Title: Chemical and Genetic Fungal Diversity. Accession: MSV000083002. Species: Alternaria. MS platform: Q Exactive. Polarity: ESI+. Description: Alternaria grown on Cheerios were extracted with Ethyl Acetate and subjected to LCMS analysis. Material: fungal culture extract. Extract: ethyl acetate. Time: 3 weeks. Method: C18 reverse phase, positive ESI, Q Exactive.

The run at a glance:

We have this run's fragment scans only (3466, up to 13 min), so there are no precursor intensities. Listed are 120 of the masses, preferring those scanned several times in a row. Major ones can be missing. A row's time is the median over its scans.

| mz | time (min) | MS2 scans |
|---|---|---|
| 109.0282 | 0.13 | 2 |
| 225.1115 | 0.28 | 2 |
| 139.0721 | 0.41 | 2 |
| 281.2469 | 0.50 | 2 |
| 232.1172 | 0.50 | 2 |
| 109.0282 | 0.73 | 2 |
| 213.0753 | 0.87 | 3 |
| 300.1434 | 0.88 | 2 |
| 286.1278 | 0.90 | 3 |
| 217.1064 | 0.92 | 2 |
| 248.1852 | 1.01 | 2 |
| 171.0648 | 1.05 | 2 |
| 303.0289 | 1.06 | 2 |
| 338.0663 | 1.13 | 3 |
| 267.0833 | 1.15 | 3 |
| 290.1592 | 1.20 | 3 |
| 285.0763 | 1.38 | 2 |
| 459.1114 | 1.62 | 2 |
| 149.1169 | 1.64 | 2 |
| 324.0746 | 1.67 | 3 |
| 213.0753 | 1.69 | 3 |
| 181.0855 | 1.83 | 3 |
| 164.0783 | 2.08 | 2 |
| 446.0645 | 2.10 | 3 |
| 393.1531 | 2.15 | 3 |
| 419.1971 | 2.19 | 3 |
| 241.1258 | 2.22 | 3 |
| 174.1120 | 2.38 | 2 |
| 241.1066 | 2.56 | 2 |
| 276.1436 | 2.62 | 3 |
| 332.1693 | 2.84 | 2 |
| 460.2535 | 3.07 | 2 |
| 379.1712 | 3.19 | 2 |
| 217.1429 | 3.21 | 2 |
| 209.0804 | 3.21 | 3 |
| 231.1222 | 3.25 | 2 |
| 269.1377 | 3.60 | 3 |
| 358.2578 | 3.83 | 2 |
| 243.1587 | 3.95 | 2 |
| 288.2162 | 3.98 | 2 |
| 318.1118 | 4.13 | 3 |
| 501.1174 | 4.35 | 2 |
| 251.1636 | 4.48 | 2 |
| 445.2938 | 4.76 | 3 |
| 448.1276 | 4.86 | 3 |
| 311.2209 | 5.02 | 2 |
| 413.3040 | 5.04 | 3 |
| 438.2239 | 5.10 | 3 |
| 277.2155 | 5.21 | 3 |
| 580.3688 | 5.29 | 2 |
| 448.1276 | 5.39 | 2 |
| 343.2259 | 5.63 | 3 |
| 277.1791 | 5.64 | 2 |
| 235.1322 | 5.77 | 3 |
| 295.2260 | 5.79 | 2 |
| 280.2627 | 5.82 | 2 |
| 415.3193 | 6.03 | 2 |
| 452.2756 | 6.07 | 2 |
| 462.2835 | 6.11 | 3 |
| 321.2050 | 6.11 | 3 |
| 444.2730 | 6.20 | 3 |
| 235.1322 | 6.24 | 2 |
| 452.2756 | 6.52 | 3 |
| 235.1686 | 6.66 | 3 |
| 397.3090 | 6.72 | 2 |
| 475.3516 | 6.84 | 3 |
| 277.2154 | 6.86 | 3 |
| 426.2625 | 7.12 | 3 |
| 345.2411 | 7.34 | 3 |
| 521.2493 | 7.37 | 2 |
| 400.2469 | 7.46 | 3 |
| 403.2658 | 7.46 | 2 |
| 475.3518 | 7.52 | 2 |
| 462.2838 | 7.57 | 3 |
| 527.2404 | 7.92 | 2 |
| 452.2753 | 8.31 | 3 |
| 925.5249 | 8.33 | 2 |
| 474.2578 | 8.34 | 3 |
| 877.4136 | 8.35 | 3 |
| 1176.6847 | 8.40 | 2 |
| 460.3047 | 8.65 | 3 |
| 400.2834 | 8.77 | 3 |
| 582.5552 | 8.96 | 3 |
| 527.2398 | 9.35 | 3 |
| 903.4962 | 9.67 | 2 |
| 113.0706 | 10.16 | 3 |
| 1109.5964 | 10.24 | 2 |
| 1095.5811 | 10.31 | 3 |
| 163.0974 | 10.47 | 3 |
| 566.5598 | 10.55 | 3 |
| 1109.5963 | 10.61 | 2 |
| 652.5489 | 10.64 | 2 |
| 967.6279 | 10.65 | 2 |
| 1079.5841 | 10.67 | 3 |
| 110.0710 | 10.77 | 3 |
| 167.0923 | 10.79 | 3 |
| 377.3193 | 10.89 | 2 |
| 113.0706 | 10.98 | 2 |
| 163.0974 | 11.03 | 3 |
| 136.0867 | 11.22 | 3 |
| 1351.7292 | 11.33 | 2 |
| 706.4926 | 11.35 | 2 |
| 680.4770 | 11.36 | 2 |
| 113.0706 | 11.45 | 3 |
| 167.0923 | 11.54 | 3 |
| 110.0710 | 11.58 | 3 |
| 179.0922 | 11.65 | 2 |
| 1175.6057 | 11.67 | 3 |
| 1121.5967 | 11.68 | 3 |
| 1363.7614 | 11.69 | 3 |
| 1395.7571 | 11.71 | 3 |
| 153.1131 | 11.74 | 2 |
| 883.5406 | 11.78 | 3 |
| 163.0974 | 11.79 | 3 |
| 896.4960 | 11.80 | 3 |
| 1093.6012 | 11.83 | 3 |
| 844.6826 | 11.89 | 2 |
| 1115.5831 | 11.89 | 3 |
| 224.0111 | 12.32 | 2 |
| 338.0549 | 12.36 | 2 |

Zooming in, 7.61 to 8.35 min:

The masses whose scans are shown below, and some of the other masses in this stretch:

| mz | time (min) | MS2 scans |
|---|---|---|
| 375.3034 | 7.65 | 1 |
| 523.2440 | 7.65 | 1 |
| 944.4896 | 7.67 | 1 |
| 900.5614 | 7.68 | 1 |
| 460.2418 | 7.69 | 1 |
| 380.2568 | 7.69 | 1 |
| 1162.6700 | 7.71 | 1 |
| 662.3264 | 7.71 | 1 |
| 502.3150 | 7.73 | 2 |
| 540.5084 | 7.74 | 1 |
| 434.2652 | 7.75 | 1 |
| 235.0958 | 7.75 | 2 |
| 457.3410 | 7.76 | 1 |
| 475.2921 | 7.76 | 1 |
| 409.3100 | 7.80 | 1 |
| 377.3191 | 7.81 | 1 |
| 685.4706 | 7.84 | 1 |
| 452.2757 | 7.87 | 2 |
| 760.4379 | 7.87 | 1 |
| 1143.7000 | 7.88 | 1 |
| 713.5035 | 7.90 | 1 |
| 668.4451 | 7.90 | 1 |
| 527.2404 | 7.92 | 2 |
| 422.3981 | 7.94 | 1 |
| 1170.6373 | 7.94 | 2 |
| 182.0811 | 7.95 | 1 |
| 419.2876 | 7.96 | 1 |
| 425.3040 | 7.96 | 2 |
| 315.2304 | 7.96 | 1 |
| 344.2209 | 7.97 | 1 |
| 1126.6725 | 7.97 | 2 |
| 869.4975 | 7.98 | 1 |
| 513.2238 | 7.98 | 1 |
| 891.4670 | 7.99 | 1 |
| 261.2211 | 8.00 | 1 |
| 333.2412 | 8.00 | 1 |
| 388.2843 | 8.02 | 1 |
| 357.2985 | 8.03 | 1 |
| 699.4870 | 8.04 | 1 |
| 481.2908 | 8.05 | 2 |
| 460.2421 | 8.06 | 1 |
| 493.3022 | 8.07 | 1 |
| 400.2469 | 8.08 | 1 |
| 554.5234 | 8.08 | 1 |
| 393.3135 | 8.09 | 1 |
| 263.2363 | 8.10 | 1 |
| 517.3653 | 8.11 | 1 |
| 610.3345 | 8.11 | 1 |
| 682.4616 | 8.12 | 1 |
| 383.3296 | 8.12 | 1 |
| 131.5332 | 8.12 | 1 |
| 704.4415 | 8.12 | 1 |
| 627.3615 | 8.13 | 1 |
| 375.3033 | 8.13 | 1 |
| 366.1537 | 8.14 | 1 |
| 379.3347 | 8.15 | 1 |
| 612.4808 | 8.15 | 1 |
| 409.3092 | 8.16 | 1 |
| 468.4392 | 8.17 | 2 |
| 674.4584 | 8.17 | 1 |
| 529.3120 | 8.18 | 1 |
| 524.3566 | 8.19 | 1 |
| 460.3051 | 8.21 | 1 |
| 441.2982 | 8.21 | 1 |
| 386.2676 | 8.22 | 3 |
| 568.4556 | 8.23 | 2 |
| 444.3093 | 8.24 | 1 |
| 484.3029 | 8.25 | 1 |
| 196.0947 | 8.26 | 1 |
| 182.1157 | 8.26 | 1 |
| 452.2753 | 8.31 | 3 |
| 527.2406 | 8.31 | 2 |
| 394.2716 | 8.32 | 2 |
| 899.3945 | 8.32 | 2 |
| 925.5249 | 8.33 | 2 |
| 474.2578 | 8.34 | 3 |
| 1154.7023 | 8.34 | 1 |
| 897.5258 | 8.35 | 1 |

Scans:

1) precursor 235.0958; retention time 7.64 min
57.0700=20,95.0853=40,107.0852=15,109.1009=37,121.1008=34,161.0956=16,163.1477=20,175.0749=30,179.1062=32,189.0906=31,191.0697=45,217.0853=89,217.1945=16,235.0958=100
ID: Composition C13H15O4+; not identified further.
Peak assignments: 235.0958 C13H15O4+ precursor; 217.0853 C13H13O3+ (H2O lost); 191.0697 C11H11O3+ (C2H4O lost); 189.0906 C12H13O2+ (CH2O2 lost); 179.1062 C11H15O2+ (C2O2 lost); 175.0749 C11H11O2+ (C2H4O2 lost); 161.0956 C11H13O+ (C2H2O3 lost); 121.1008 C9H13+; 107.0852 C8H11+; 95.0853 C7H11+; 57.0700 C4H9+

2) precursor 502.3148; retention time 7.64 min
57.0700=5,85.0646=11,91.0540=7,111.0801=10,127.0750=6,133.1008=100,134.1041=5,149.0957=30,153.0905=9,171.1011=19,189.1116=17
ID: Level 3: C29H40O6 | [M+NH4]+ | CCCc1ccc(C2OC(C(O)CO)C3OC(c4ccc(CCC)cc4)OC(CCC)C3O2)cc1 or isomer. (Benzenoids / Benzene and substituted derivatives).
Peak assignments: 189.1116 C9H17O4+; 171.1011 C9H15O3+; 153.0905 C9H13O2+; 149.0957 C10H13O+; 133.1008 C10H13+; 91.0540 C7H7+; 85.0646 C5H9O+

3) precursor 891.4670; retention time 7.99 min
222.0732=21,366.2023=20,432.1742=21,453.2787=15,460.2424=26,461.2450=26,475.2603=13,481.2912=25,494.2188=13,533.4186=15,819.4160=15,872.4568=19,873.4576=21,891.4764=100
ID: Precursor loses H2O to 873.4576.

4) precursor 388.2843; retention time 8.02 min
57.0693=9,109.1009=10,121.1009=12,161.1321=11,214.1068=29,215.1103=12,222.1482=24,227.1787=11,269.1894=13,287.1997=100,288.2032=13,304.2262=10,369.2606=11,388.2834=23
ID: Formula candidates: C24H38NO3+ 0.80. The first would be C24H37NO3 as [M+H]+. If C24H38NO3+: fragments: 304.2262 C19H30NO2+, 287.1997 C19H27O2+, 269.1894 C19H25O+, 227.1787 C17H23+, 222.1482 C13H20NO2+, 161.1321 C12H17+, 121.1009 C9H13+, 109.1009 C8H13+, 57.0693 C4H9+.

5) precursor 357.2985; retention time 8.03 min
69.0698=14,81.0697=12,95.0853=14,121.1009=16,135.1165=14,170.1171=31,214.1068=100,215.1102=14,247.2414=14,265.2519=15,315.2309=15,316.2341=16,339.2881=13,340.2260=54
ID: Composition C21H41O4+; not identified further. Some main peaks are unassigned, so the spectrum may be mixed.

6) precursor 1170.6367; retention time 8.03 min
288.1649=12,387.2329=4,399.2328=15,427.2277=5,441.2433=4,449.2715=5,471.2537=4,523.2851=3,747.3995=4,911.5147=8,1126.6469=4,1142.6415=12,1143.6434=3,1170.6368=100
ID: Precursor loses CO to 1142.6415, CO2 to 1126.6469.

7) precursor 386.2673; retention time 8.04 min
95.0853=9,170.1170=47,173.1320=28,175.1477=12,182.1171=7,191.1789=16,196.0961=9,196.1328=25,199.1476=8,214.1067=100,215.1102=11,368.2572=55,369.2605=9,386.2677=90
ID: C24H36NO3+; most likely C24H35NO3 as [M+H]+. No structure assigned.
Peak assignments: 386.2677 C24H36NO3+ precursor; 368.2572 C24H34NO2+ (H2O lost); 199.1476 C15H19+; 196.1328 C11H18NO2+; 196.0961 C10H14NO3+; 191.1789 C14H23+; 182.1171 C10H16NO2+; 175.1477 C13H19+; 173.1320 C13H17+; 170.1170 C9H16NO2+; 95.0853 C7H11+

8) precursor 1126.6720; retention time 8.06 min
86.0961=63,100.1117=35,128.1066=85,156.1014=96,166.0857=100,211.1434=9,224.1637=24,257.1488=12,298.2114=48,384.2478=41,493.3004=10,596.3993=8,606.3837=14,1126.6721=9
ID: Tentatively SDZ 90-215, CCC(C)C1C(=O)N(C)C(C(C)CC)C(=O)NCC(=O)N(C)C(C(C)C)C(=O)NC(Cc2ccc(OC)cc2)C(=O)OC(C)C(=O)N2CCCCC2C(=O)N(C)C(C(C)C)C(=O)NC(C(C)C)C(=O)N(C)C(CC(=O)O)C(=O)N1C or a related isomer (C57H91N9O14, [M+H]+). Class: Peptidomimetics.
Peak assignments: 1126.6721 C57H92N9O14+ precursor; 384.2478 C19H34N3O5+; 298.2114 C15H28N3O3+; 257.1488 C12H21N2O4+; 224.1637 C13H22NO2+; 211.1434 C11H19N2O2+; 166.0857 C9H12NO2+; 156.1014 C8H14NO2+; 128.1066 C7H14NO+; 100.1117 C6H14N+; 86.0961 C5H12N+
Structure candidates for C57H91N9O14 [M+H]+, most likely first: SDZ 90-215, CCC(C)C1C(=O)N(C)C(C(C)CC)C(=O)NCC(=O)N(C)C(C(C)C)C(=O)NC(Cc2ccc(OC)cc2)C(=O)OC(C)C(=O)N2CCCCC2C(=O)N(C)C(C(C)C)C(=O)NC(C(C)C)C(=O)N(C)C(CC(=O)O)C(=O)N1C: 0.39; other: 0.61

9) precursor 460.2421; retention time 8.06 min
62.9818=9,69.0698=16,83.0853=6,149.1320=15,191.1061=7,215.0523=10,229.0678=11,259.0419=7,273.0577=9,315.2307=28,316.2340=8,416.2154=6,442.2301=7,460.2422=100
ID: Small ions: 149.1320 C11H17+, 83.0853 C6H11+, 69.0698 C5H9+.

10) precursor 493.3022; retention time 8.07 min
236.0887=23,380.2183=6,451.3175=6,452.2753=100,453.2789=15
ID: Ion formula probably C28H42N2NaO4+. This ion alone may not settle the call.
Peak assignments: 452.2753 C26H39NNaO4+ (C2H3N lost); 380.2183 C22H31NNaO3+; 236.0887 C10H15NNaO4+

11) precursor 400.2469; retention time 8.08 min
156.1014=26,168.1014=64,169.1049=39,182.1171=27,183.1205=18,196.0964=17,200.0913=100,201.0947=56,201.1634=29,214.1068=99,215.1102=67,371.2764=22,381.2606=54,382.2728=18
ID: C24H34NO4+; most likely C24H33NO4 as [M+H]+. No structure assigned. This scan alone may not settle the call.
Peak assignments: 214.1068 C10H16NO4+; 201.1634 C15H21+; 200.0913 C9H14NO4+; 196.0964 C10H14NO3+; 182.1171 C10H16NO2+; 168.1014 C9H14NO2+; 156.1014 C8H14NO2+
Structure candidates for C24H33NO4 [M+H]+, most likely first: CC=CC=CC1C=CC2CC(C)CCC2C1(C)C(=O)C1C(=O)NC(C(C)O)C1=O: 0.26; CC=CC=CC1C=CC2CC(C)CCC2C1(C)C(O)=C1C(=O)C(CO)N(C)C1=O: 0.18; other: 0.56

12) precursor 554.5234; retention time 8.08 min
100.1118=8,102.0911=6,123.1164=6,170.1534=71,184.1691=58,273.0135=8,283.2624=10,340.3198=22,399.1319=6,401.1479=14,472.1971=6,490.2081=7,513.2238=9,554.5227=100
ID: Ion C33H68N3O3+; neutral C33H67N3O3, RDBE 2; structure open.
Peak assignments: 554.5227 C33H68N3O3+ precursor; 340.3198 C21H42NO2+; 283.2624 C18H35O2+; 184.1691 C11H22NO+; 170.1534 C10H20NO+; 123.1164 C9H15+; 102.0911 C5H12NO+; 100.1118 C6H14N+

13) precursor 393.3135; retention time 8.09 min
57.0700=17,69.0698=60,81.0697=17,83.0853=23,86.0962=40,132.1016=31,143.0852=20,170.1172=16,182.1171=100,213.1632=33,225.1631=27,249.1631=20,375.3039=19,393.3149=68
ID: Precursor loses H2O to 375.3039. Small ions: 170.1172 C9H16NO2+, 143.0852 C11H11+, 132.1016 C6H14NO2+, 86.0962 C5H12N+, 83.0853 C6H11+, 81.0697 C6H9+, 69.0698 C5H9+, 57.0700 C4H9+. Often a marker: 86.0962 (leucine or isoleucine immonium); isomers are possible.

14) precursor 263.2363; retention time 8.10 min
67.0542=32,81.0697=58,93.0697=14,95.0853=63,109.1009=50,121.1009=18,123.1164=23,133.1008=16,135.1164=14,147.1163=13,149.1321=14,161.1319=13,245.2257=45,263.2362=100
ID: Composition C18H31O+; not identified further. Class: Fatty Acyls.
Peak assignments: 263.2362 C18H31O+ precursor; 245.2257 C18H29+ (H2O lost); 161.1319 C12H17+; 149.1321 C11H17+; 147.1163 C11H15+; 135.1164 C10H15+; 133.1008 C10H13+; 123.1164 C9H15+; 121.1009 C9H13+; 109.1009 C8H13+; 95.0853 C7H11+; 93.0697 C7H9+; 81.0697 C6H9+; 67.0542 C5H7+

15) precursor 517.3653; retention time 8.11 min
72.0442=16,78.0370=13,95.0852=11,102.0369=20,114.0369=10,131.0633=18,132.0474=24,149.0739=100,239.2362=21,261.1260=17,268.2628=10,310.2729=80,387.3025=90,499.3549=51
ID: C27H53N2O5S+; most likely C27H52N2O5S as [M+H]+. No structure assigned. Class: Fatty Acyls.
Peak assignments: 499.3549 C27H51N2O4S+ (H2O lost); 387.3025 C21H43N2O2S+; 310.2729 C19H36NO2+; 268.2628 C17H34NO+; 239.2362 C16H31O+; 149.0739 C5H13N2OS+; 132.0474 C5H10NOS+; 131.0633 C5H11N2S+; 114.0369 C5H8NS+; 102.0369 C4H8NS+; 95.0852 C7H11+; 78.0370 C2H8NS+; 72.0442 C3H6NO+
Structure candidates for C27H52N2O5S [M+H]+, most likely first: CCCCCCCCCCCCCCCC(=O)SCCNC(=O)CCNC(=O)C(O)C(C)(C)CO (in silico): 0.14; CC(C)CCCCCCCCCCCCC(=O)SCCNC(=O)CCNC(=O)C(O)C(C)(C)CO (in silico): 0.03; other: 0.83

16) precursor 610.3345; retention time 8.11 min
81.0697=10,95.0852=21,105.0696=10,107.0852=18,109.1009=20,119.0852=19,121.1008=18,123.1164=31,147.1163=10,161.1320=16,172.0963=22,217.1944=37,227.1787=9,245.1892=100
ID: Formula candidates: C35H48NO8+ 0.20. Small ions: 172.0963 C8H14NO3+, 161.1320 C12H17+, 147.1163 C11H15+, 123.1164 C9H15+, 121.1008 C9H13+, 119.0852 C9H11+, 109.1009 C8H13+, 107.0852 C8H11+, 105.0696 C8H9+, 95.0852 C7H11+, 81.0697 C6H9+.

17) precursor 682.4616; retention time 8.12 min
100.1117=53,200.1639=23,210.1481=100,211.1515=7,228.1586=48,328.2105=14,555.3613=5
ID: C36H63N3O9, seen as [M+H]+. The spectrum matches Enniatin A, CCC(C)C1C(=O)OC(C(C)C)C(=O)N(C)C(C(C)CC)C(=O)OC(C(C)C)C(=O)N(C)C(C(C)CC)C(=O)OC(C(C)C)C(=O)N1C (MSI level 2). Stereochemistry is not determined. Belongs to Organic acids and derivatives / Peptidomimetics.
Peak assignments: 555.3613 C29H51N2O8+; 328.2105 C17H30NO5+; 228.1586 C12H22NO3+; 210.1481 C12H20NO2+; 200.1639 C11H22NO2+; 100.1117 C6H14N+

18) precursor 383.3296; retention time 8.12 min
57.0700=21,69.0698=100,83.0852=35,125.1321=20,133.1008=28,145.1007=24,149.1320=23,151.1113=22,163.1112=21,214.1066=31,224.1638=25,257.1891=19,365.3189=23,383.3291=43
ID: Composition C27H43O+; not identified further.
Peak assignments: 383.3291 C27H43O+ precursor; 365.3189 C27H41+ (H2O lost); 257.1891 C18H25O+; 163.1112 C11H15O+; 151.1113 C10H15O+; 149.1320 C11H17+; 145.1007 C11H13+; 133.1008 C10H13+; 125.1321 C9H17+; 83.0852 C6H11+; 69.0698 C5H9+; 57.0700 C4H9+

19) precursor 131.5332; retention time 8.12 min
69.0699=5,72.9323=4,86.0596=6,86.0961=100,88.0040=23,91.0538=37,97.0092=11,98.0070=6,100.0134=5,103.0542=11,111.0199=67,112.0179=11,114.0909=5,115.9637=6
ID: No confident match or formula.

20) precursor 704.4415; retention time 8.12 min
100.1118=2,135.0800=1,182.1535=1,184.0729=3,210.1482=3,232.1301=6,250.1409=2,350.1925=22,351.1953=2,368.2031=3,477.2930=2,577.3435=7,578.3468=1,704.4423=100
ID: Appears at about the same time as scan 17, and together they fit one molecule, C36H63N3O9, as [M+H]+ there and [M+Na]+ here. Enniatin A, C36H63N3O9, [M+Na]+, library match (level 2). SMILES CCC(C)C1C(=O)OC(C(C)C)C(=O)N(C)C(C(C)CC)C(=O)OC(C(C)C)C(=O)N(C)C(C(C)CC)C(=O)OC(C(C)C)C(=O)N1C No standard was run, so an isomer is possible. Compound class: Organic acids and derivatives > Peptidomimetics.
Peak assignments: 704.4423 C36H63N3NaO9+ precursor; 577.3435 C29H50N2NaO8+; 250.1409 C12H21NNaO3+; 232.1301 C12H19NNaO2+; 210.1482 C12H20NO2+; 182.1535 C11H20NO+; 100.1118 C6H14N+

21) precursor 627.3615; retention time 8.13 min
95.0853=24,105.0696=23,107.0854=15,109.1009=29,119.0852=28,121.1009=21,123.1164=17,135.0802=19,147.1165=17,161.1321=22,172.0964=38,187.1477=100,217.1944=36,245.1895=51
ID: Formula candidates: C35H51N2O8+ 0.20. Small ions: 172.0964 C8H14NO3+, 161.1321 C12H17+, 147.1165 C11H15+, 135.0802 C9H11O+, 123.1164 C9H15+, 121.1009 C9H13+, 119.0852 C9H11+, 109.1009 C8H13+, 107.0854 C8H11+, 105.0696 C8H9+, 95.0853 C7H11+.

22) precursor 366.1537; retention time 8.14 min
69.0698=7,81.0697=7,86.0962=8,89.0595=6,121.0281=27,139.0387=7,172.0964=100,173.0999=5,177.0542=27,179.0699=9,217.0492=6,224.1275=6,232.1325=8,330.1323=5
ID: C18H24NO7+; most likely C18H23NO7 as [M+H]+. No structure assigned.
Peak assignments: 330.1323 C18H20NO5+ (2 H2O lost); 232.1325 C14H18NO2+; 224.1275 C12H18NO3+; 217.0492 C12H9O4+; 179.0699 C10H11O3+; 177.0542 C10H9O3+; 172.0964 C8H14NO3+; 139.0387 C7H7O3+; 121.0281 C7H5O2+; 89.0595 C4H9O2+; 86.0962 C5H12N+; 81.0697 C6H9+; 69.0698 C5H9+

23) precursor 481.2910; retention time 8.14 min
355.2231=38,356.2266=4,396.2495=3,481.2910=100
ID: C28H42NaO5+; most likely C28H42O5 as [M+Na]+. No structure assigned. Class: Prenol lipids.
Peak assignments: 481.2910 C28H42NaO5+ precursor; 355.2231 C21H32NaO3+

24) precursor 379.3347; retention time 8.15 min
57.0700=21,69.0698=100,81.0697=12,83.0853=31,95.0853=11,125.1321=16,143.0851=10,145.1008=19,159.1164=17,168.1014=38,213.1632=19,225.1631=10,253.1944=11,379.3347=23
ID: Composition C28H43+; not identified further. Class: Steroids and steroid derivatives.
Peak assignments: 379.3347 C28H43+ precursor; 253.1944 C19H25+; 225.1631 C17H21+; 213.1632 C16H21+; 159.1164 C12H15+; 145.1008 C11H13+; 143.0851 C11H11+; 125.1321 C9H17+; 95.0853 C7H11+; 83.0853 C6H11+; 81.0697 C6H9+; 69.0698 C5H9+; 57.0700 C4H9+
Structure candidates, most likely first: Ergosterol, CC(C)C(C)C=CC(C)C1CCC2C3=CC=C4CC(O)CCC4(C)C3CCC21C as [M+H-H2O]+: 0.26; CC(C)C(C)C=CC(C)C1CCC2C3C(O)C=C4CC(O)CCC4(C)C3CCC12C as [M+H-2H2O]+: 0.08; CC1=C(C=CC2=CCCC3(C)C2CCC3C(C)C=CC(C)C(C)C)CC(O)CC1 as [M+H-H2O]+: 0.04; ergosta-7,22-diene-3beta,6beta-diol, CC(C)C(C)C=CC(C)C1CCC2C3=CC(O)C4CC(O)CCC4(C)C3CCC21C as [M+H-2H2O]+: 0.03; other: 0.59

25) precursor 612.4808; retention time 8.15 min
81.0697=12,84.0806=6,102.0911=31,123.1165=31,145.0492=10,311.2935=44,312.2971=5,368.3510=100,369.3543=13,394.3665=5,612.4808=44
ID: Ion formula probably C35H66NO7+.
Peak assignments: 612.4808 C35H66NO7+ precursor; 394.3665 C25H48NO2+; 368.3510 C23H46NO2+; 311.2935 C20H39O2+; 145.0492 C6H9O4+; 123.1165 C9H15+; 102.0911 C5H12NO+; 84.0806 C5H10N+; 81.0697 C6H9+
Structure candidates for C35H65NO7 [M+H]+, most likely first: CCCCCCCCCCCCCCCCCC(=O)OCCN1C(C)(C)CC(OC(=O)CCC(=O)OCCO)CC1(C)C (in silico): 0.20; other: 0.80

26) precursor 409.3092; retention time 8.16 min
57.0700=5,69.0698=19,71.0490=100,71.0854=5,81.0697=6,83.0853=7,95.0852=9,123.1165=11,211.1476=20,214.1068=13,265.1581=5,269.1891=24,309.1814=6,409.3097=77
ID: Composition C28H41O2+; not identified further. Class: Steroids and steroid derivatives.
Peak assignments: 409.3097 C28H41O2+ precursor; 269.1891 C19H25O+; 265.1581 C19H21O+; 211.1476 C16H19+; 123.1165 C9H15+; 95.0852 C7H11+; 83.0853 C6H11+; 81.0697 C6H9+; 71.0854 C5H11+; 71.0490 C4H7O+; 69.0698 C5H9+; 57.0700 C4H9+

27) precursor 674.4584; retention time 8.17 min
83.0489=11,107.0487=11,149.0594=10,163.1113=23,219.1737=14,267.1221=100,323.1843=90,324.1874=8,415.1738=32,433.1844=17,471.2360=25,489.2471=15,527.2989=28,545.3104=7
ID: Likely CC(C)(C)c1cc(CCC(=O)OCC(CO)(CO)COC(=O)CCc2cc(C(C)(C)C)c(O)c(C(C)(C)C)c2)cc(C(C)(C)C)c1O (C39H60O8, [M+NH4]+). Class: Benzene and substituted derivatives.
Peak assignments: 545.3104 C31H45O8+; 489.2471 C27H37O8+; 433.1844 C23H29O8+; 323.1843 C18H27O5+; 267.1221 C14H19O5+; 219.1737 C15H23O+ (piece *Cc1cc(C(C)(C)C)c(O)c(C(C)(C)C)c1); 163.1113 C11H15O+; 149.0594 C9H9O2+; 107.0487 C7H7O+ hydroxybenzyl; 83.0489 C5H7O+
Structure candidates for C39H60O8 [M+NH4]+, most likely first: CC(C)(C)c1cc(CCC(=O)OCC(CO)(CO)COC(=O)CCc2cc(C(C)(C)C)c(O)c(C(C)(C)C)c2)cc(C(C)(C)C)c1O: 0.76; other: 0.24

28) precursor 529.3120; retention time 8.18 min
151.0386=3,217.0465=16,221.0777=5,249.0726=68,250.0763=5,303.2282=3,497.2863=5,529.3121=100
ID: C29H46NaO7+; most likely C29H46O7 as [M+Na]+. No structure assigned.
Peak assignments: 529.3121 C29H46NaO7+ precursor; 497.2863 C28H42NaO6+ (CH4O lost); 303.2282 C18H32NaO2+; 249.0726 C11H14NaO5+; 221.0777 C10H14NaO4+; 217.0465 C10H10NaO4+; 151.0386 C8H7O3+

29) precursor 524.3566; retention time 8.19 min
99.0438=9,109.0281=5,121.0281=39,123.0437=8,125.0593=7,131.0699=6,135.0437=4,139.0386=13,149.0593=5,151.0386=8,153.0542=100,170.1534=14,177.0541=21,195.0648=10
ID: Comes out with scan 28, and the two masses fit one molecule, C29H46O7, as [M+Na]+ there and [M+NH4]+ here. That would make the ion C29H50NO7+.
Peak assignments: 195.0648 C10H11O4+; 177.0541 C10H9O3+; 170.1534 C10H20NO+; 153.0542 C8H9O3+; 151.0386 C8H7O3+; 149.0593 C9H9O2+; 139.0386 C7H7O3+; 135.0437 C8H7O2+; 131.0699 C6H11O3+; 125.0593 C7H9O2+; 123.0437 C7H7O2+; 121.0281 C7H5O2+; 109.0281 C6H5O2+; 99.0438 C5H7O2+

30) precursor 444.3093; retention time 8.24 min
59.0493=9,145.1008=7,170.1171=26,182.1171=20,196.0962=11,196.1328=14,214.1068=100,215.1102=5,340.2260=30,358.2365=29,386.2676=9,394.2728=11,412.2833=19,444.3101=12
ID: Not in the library, but it fragments like a known compound (CCC(C)c1c(O)c(C(=O)C2C3C(C)CC(C)CC3C=CC2C2(C)OC2C)c(O)n1C) offset by +14.0157 = +CH2. Ion C27H42NO4+, neutral C27H41NO4. Most simply one more CH2 (methylated form or homolog), position undetermined. The scaffold is a hypothesis.
Peak assignments: 444.3101 C27H42NO4+ precursor; 412.2833 C26H38NO3+ (CH4O lost); 394.2728 C26H36NO2+; 358.2365 C22H32NO3+ (C5H10O lost); 340.2260 C22H30NO2+; 214.1068 C10H16NO4+; 196.1328 C11H18NO2+; 196.0962 C10H14NO3+; 182.1171 C10H16NO2+; 170.1171 C9H16NO2+; 145.1008 C11H13+

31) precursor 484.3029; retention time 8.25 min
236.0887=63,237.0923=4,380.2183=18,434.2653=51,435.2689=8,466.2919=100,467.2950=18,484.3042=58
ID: Ion formula probably C27H43NNaO5+. This ion alone may not settle the call.
Peak assignments: 484.3042 C27H43NNaO5+ precursor; 466.2919 C27H41NNaO4+ (H2O lost); 380.2183 C22H31NNaO3+; 236.0887 C10H15NNaO4+

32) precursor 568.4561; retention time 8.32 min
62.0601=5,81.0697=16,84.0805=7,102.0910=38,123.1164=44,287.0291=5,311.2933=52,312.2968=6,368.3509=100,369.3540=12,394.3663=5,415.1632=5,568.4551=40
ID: C33H62NO6+; most likely C33H61NO6 as [M+H]+. No structure assigned. Class: Fatty Acyls.
Peak assignments: 568.4551 C33H62NO6+ precursor; 394.3663 C25H48NO2+; 368.3509 C23H46NO2+; 311.2933 C20H39O2+; 123.1164 C9H15+; 102.0910 C5H12NO+; 84.0805 C5H10N+; 81.0697 C6H9+; 62.0601 C2H8NO+
Structure candidates for C33H61NO6 [M+H]+, most likely first: CCCCCCCCCCCCCCCCCC(=O)OCCN1C(C)(C)CC(OC(=O)CCC(=O)O)CC1(C)C (in silico): 0.22; other: 0.78

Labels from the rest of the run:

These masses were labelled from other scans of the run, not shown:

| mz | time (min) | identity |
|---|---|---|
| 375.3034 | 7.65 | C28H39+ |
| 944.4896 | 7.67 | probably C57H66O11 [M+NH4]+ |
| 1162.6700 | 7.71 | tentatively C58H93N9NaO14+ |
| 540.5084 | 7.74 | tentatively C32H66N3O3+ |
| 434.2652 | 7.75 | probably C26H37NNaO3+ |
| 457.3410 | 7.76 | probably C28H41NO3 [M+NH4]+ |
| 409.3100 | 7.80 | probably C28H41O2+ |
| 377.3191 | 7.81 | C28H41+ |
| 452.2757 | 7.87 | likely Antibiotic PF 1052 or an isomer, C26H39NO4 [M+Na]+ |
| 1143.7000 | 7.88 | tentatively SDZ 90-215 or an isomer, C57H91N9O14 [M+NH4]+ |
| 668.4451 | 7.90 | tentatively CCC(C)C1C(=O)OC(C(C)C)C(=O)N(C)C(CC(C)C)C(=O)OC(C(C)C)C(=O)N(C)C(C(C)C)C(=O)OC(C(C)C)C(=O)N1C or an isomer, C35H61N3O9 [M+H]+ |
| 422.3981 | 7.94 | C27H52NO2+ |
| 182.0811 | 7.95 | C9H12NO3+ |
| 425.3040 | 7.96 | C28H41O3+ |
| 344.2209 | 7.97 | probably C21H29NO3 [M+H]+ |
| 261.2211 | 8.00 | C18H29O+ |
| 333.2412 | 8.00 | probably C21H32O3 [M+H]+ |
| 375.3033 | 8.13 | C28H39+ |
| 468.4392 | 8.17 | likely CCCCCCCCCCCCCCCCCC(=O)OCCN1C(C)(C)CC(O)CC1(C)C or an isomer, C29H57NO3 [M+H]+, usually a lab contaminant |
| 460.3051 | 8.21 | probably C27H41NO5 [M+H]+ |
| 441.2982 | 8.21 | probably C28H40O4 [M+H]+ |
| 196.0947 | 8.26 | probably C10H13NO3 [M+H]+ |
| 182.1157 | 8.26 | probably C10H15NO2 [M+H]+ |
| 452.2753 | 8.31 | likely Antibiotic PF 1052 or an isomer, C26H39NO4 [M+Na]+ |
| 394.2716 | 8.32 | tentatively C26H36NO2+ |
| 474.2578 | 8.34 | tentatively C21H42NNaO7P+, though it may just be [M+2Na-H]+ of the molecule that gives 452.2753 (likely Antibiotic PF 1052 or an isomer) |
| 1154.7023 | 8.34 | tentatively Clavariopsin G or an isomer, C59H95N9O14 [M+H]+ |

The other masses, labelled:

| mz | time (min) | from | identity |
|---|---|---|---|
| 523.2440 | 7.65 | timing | probably [M+K]+ of the molecule that gives 502.3150 (C29H40O6) |
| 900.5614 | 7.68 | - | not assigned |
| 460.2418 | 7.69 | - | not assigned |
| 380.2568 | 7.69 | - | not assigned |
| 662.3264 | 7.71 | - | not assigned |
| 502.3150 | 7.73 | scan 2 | tentatively CCCc1ccc(C2OC(C(O)CO)C3OC(c4ccc(CCC)cc4)OC(CCC)C3O2)cc1 or an isomer, C29H40O6 [M+NH4]+ |
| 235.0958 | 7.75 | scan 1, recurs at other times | C13H15O4+ (perhaps background, or a peak's tail) |
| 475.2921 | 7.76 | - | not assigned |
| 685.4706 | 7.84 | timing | probably [M+NH4]+ of the molecule that gives 668.4451 (C35H61N3O9) |
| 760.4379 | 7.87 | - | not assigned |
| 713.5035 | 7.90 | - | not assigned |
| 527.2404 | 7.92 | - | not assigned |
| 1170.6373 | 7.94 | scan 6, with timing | probably [M+2Na-H]+ of the molecule that gives 1126.6725 (tentatively SDZ 90-215 or an isomer) |
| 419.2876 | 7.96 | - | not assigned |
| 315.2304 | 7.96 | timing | probably [M+H-H2O]+ of the molecule that gives 333.2412 (C21H32O3) |
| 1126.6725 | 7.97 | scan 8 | tentatively SDZ 90-215 or an isomer, C57H91N9O14 [M+H]+ |
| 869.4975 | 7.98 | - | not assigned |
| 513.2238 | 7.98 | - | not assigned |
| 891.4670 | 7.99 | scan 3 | not assigned |
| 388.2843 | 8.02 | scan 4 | not assigned |
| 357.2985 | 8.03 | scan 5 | probably C21H41O4+ (the spectrum may be mixed) |
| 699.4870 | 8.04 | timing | probably [M+NH4]+ of the molecule that gives 682.4616 (putatively Enniatin A or an isomer) |
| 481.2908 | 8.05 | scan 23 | probably C28H42O5 [M+Na]+ |
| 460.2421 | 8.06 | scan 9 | not assigned |
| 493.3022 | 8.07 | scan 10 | tentatively C28H42N2NaO4+ |
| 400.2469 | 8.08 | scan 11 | probably C24H33NO4 [M+H]+ |
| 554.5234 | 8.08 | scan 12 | C33H68N3O3+ |
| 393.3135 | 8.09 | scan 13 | not assigned |
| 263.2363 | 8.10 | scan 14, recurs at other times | C18H31O+ (perhaps background, or a peak's tail) |
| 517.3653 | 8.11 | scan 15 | probably C27H52N2O5S [M+H]+ |
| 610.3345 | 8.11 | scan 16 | not assigned |
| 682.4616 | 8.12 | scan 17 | putatively Enniatin A or an isomer, C36H63N3O9 [M+H]+ |
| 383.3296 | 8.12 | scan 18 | C27H43O+ |
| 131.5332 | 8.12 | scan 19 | not assigned |
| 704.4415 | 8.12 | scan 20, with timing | probably [M+Na]+ of the molecule that gives 682.4616 (putatively Enniatin A or an isomer) |
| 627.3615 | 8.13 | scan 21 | not assigned |
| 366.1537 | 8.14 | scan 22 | probably C18H23NO7 [M+H]+ |
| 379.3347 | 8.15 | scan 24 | C28H43+ |
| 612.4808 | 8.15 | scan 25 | tentatively C35H66NO7+ |
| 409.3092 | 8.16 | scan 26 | C28H41O2+ |
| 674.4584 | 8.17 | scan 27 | likely CC(C)(C)c1cc(CCC(=O)OCC(CO)(CO)COC(=O)CCc2cc(C(C)(C)C)c(O)c(C(C)(C)C)c2)cc(C(C)(C)C)c1O, C39H60O8 [M+NH4]+, usually a lab contaminant |
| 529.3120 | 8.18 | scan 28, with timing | probably [M+Na]+ of the molecule that gives 524.3566 (C29H46O7) |
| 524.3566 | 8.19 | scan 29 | probably C29H46O7 [M+NH4]+ |
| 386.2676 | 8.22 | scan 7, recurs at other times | probably C24H35NO3 [M+H]+ (perhaps background, or a peak's tail) |
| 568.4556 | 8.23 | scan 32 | probably C33H61NO6 [M+H]+ |
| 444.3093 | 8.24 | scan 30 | C27H42NO4+ |
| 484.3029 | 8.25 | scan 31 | tentatively C27H43NNaO5+ |
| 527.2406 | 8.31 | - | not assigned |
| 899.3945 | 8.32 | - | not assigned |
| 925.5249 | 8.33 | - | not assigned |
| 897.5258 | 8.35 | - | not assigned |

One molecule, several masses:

- At 7.73 min, 2 masses probably come from one molecule, tentatively CCCc1ccc(C2OC(C(O)CO)C3OC(c4ccc(CCC)cc4)OC(CCC)C3O2)cc1 or an isomer (C29H40O6): 502.3150 [M+NH4]+ and 523.2440 [M+K]+.
- At 7.90 min, 2 masses probably come from one molecule, tentatively CCC(C)C1C(=O)OC(C(C)C)C(=O)N(C)C(CC(C)C)C(=O)OC(C(C)C)C(=O)N(C)C(C(C)C)C(=O)OC(C(C)C)C(=O)N1C or an isomer (C35H61N3O9): 668.4451 [M+H]+ and 685.4706 [M+NH4]+.
- At 7.97 min, 2 masses probably come from one molecule, tentatively SDZ 90-215 or an isomer (C57H91N9O14): 1126.6725 [M+H]+ and 1170.6373 [M+2Na-H]+.
- At 8.00 min, 2 masses probably come from one molecule, C21H32O3: 333.2412 [M+H]+ and 315.2304 [M+H-H2O]+.
- At 8.12 min, 3 masses probably come from one molecule, putatively Enniatin A or an isomer (C36H63N3O9): 682.4616 [M+H]+, 704.4415 [M+Na]+ and 699.4870 [M+NH4]+.
- At 8.19 min, 2 masses probably come from one molecule, C29H46O7: 524.3566 [M+NH4]+ and 529.3120 [M+Na]+.